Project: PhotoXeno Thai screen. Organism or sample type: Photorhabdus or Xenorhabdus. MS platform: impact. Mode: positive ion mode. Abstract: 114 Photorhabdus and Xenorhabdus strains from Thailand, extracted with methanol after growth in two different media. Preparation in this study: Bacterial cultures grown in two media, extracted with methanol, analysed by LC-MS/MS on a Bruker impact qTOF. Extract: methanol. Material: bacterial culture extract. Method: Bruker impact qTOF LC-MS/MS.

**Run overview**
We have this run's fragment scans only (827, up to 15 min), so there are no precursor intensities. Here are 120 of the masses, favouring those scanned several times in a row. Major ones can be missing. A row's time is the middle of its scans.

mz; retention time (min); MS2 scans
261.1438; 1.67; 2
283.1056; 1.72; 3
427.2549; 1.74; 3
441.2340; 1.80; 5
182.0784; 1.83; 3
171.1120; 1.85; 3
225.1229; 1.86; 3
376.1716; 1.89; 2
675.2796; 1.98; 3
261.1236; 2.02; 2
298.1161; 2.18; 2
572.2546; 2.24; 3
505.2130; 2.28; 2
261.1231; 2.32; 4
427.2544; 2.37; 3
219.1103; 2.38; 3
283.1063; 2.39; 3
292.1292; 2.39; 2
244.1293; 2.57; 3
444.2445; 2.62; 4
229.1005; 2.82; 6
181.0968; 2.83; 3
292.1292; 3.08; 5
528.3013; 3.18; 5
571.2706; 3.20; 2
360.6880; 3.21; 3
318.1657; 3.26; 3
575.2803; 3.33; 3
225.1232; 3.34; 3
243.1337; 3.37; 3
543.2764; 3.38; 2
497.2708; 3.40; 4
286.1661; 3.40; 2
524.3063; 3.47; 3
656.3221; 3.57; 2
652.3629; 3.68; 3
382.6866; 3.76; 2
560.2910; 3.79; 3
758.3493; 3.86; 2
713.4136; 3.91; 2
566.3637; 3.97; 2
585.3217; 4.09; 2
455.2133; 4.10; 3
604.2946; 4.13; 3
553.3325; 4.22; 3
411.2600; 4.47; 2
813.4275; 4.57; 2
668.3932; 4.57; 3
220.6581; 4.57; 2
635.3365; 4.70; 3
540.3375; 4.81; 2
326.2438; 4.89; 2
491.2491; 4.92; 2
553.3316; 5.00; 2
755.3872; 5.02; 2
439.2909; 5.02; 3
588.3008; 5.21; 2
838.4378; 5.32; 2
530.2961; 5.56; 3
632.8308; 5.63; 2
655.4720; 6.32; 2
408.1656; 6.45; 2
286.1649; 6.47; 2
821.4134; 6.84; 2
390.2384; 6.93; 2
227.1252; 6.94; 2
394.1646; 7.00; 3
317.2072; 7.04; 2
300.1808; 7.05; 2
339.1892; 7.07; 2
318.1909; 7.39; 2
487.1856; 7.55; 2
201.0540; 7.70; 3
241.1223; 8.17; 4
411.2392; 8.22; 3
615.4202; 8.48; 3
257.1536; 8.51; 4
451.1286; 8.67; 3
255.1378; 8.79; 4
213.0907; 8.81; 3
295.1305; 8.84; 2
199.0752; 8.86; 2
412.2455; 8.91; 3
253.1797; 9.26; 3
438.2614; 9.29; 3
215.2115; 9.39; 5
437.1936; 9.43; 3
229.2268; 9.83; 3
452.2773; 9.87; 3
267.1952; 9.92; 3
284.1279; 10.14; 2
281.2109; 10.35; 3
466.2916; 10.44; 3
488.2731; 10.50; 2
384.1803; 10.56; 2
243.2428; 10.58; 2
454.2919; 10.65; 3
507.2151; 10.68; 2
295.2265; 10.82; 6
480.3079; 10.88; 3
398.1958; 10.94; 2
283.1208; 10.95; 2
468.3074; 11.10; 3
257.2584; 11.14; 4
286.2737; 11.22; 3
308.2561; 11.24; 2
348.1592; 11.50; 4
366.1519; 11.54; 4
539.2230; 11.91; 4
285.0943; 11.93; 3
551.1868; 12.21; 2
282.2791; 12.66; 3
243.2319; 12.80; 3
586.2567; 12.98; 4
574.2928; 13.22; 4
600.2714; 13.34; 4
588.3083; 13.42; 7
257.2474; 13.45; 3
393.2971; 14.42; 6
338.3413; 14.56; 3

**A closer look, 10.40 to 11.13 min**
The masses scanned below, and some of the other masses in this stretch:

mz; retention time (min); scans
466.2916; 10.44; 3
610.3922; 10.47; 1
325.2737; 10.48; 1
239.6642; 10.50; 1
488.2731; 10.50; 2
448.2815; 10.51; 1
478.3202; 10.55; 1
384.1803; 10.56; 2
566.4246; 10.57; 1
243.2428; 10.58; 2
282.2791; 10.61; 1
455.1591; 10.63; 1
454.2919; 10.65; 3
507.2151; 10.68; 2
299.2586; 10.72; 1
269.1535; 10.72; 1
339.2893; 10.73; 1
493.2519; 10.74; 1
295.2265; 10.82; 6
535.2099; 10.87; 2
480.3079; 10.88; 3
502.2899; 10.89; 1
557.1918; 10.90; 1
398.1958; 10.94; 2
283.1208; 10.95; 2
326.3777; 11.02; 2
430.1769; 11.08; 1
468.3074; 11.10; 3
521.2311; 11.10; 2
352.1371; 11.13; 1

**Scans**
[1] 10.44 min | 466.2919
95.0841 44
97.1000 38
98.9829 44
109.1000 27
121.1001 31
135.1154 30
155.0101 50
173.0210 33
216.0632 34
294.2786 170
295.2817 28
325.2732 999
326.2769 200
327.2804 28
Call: lysophosphatidylethanolamine; LPE 17:1; C22H44NO7P; [M+H]+. Double-bond position and branching are not determined.
Peak assignments:
  95.0841 C7H11+
  98.9829 H4O4P+
  294.2786 C19H36NO+
  325.2732 C20H37O3+

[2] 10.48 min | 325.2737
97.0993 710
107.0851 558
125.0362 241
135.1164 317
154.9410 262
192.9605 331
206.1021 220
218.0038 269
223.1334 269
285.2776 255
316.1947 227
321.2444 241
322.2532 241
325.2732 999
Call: Tentative composition C20H37O3+. Possibly formed in the source. Much of the strong signal is not assigned to this ion.

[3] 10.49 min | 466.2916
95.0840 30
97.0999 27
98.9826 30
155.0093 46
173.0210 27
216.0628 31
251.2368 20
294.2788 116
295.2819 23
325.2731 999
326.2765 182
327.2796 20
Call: Fragments are those of a lysophosphatidylethanolamine. Mass fits LPE 17:1, C22H44NO7P, as [M+H]+.
Peak assignments:
  155.0093 C3H8O5P+
  294.2788 C19H36NO+
  325.2731 C20H37O3+

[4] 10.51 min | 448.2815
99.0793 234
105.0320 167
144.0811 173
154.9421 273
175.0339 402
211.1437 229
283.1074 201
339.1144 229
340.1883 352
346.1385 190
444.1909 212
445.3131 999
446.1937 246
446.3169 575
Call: Tentative composition C22H43NO6P+. Another ion of the same compound would help confirm this. Much of the strong signal is not assigned to this ion.

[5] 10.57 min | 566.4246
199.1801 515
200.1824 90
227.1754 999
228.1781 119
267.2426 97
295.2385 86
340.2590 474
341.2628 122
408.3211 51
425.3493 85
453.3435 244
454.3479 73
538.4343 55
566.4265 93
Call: C30H56N5O5+; most likely C30H55N5O5 as [M+H]+. No structure assigned.
Peak assignments:
  199.1801 C11H23N2O+
  267.2426 C16H31N2O+
  340.2590 C18H34N3O3+
  538.4343 C29H56N5O4+ (CO lost)
  566.4265 precursor
Structure candidates for C30H55N5O5 [M+H]+, most likely first:
  CC(C)CC1NC(=O)C(CC(C)C)NC(=O)C(CC(C)C)NC(=O)C(CC(C)C)NC(=O)C(CC(C)C)NC1=O, p=0.19
  Viscumamide, CCC(C)C1NC(=O)C(CC(C)C)NC(=O)C(C(C)CC)NC(=O)C(CC(C)C)NC(=O)C(CC(C)C)NC1=O, p=0.13
  Clavatustide C, CCC(C)C1NC(=O)C(CC(C)C)NC(=O)C(CC(C)C)NC(=O)C(CC(C)C)NC(=O)C(C(C)CC)NC1=O, p=0.07
  Cyclo-(L-Ile-Leu-Leu-Leu-Leu), CCC(C)C1NC(=O)C(CC(C)C)NC(=O)C(CC(C)C)NC(=O)C(CC(C)C)NC(=O)C(CC(C)C)NC1=O, p=0.07
  other, p=0.54

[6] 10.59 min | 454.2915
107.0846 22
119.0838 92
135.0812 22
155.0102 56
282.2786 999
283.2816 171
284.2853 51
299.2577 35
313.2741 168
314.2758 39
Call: Probably LPE 16:0, C21H44NO7P, as [M+H]+.
Peak assignments:
  119.0838 C9H11+
  282.2786 C18H36NO+
  313.2741 C19H37O3+

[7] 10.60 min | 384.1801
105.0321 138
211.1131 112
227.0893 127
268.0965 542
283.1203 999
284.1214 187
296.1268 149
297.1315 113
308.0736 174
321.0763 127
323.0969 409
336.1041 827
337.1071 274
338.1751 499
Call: Tentative composition C22H26NO5+.
Peak assignments:
  105.0321 C7H5O+
  227.0893 C11H15O5+
  268.0965 C16H14NO3+
  296.1268 C18H18NO3+ (C4H8O2 lost)
  338.1751 C21H24NO3+ (CH2O2 lost)

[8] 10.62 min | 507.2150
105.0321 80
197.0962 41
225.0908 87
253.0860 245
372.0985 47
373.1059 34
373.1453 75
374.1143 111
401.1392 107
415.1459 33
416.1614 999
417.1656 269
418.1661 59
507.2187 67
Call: Ranked ion formulas (unconfirmed): C21H35N2O12+ 0.17; C33H31O5+ 0.12.

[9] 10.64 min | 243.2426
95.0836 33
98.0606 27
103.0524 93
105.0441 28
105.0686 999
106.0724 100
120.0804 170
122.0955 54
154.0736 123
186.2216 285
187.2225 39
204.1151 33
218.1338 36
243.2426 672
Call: Ranked ion formulas (unconfirmed): C14H31N2O+ 0.35.

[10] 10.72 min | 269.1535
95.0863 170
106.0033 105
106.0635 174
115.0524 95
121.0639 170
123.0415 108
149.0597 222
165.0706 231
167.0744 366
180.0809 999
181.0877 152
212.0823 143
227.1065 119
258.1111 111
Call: Losses from the precursor: C3H6 to 227.1065. By mass alone: 95.0863 C7H11+.

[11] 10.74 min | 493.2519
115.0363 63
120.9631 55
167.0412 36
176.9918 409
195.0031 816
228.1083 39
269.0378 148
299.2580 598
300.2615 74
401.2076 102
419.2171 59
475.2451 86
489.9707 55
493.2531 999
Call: Probably LPG 15:0, C21H43O9P, as [M+Na]+.
Peak assignments:
  115.0363 C3H8NaO3+
  299.2580 C18H35O3+
  475.2451 C21H41NaO8P+ (H2O lost)
  493.2531 precursor

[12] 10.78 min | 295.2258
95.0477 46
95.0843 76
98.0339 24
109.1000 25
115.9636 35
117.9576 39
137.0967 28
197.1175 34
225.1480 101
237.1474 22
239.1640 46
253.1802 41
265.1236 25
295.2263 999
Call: C18H31O3+; most likely C18H30O3 as [M+H]+. No structure assigned.
Peak assignments:
  95.0477 C6H7O+
  95.0843 C7H11+
  109.1000 C8H13+
  137.0967 C9H13O+
  197.1175 C11H17O3+ (C7H14 lost)
  225.1480 C13H21O3+ (C5H10 lost)
  237.1474 C14H21O3+ (C4H10 lost)
  239.1640 C14H23O3+ (C4H8 lost)
  253.1802 C15H25O3+ (C3H6 lost)
  295.2263 precursor

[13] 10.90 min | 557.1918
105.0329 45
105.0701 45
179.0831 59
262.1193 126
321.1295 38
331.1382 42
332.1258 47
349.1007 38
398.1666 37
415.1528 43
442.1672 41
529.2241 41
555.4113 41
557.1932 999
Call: C34H30NaO6+; most likely C34H30O6 as [M+Na]+. No structure assigned. Another ion of the same compound would help confirm this.
Peak assignments:
  105.0329 C7H5O+
  105.0701 C8H9+
  557.1932 precursor

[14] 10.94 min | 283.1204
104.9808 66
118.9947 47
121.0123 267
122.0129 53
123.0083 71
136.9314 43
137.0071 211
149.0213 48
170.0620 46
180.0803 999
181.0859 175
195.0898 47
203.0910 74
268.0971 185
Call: Ranked ion formulas (unconfirmed): C11H23O6S+ 0.09.

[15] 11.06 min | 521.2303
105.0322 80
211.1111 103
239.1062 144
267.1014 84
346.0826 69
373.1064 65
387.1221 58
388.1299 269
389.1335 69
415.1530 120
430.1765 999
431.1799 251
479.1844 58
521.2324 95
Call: Ranked ion formulas (unconfirmed): C34H33O5+ 0.10.

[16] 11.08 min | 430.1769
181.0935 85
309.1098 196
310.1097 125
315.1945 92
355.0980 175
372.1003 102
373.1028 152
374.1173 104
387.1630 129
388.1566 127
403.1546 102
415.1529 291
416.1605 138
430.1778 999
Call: Losses from the precursor: C4H8 to 374.1173. Ranked ion formulas (unconfirmed): C22H28N3O4S+ 0.33.

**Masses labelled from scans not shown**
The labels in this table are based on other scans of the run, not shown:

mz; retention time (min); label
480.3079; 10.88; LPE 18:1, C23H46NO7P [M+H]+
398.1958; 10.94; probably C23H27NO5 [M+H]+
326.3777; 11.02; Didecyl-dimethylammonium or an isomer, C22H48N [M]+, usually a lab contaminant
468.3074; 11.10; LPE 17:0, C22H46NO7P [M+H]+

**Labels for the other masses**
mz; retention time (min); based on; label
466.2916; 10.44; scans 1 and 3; LPE 17:1, C22H44NO7P [M+H]+
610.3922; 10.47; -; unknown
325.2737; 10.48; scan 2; tentatively C20H37O3+ (the spectrum may be mixed)
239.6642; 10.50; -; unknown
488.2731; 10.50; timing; probably [M+Na]+ of the molecule that gives 466.2916 (LPE 17:1)
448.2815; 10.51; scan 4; tentatively C22H43NO6P+ (the spectrum may be mixed)
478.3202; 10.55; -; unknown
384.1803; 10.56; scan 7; tentatively C22H26NO5+
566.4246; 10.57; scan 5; probably C30H55N5O5 [M+H]+
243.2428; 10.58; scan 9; unknown
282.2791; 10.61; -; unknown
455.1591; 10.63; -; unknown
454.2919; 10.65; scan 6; likely LPE 16:0, C21H44NO7P [M+H]+
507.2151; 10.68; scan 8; unknown
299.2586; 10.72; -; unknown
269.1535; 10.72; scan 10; unknown
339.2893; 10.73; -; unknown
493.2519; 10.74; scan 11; likely LPG 15:0, C21H43O9P [M+Na]+
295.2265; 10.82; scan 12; probably C18H30O3 [M+H]+
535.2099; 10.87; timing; probably [M+H]+ of the molecule that gives 557.1918 (C34H30O6)
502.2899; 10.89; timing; probably [M+Na]+ of the molecule that gives 480.3079 (LPE 18:1)
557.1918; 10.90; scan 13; probably C34H30O6 [M+Na]+
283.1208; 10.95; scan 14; unknown
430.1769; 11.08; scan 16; unknown
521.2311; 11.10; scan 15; unknown
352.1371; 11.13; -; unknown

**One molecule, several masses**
- At 10.44 min, 2 masses probably come from one molecule, LPE 17:1 (C22H44NO7P): 466.2916 [M+H]+ and 488.2731 [M+Na]+.
- At 10.88 min, 2 masses probably come from one molecule, LPE 18:1 (C23H46NO7P): 480.3079 [M+H]+ and 502.2899 [M+Na]+.
- At 10.90 min, 2 masses probably come from one molecule, C34H30O6: 557.1918 [M+Na]+ and 535.2099 [M+H]+.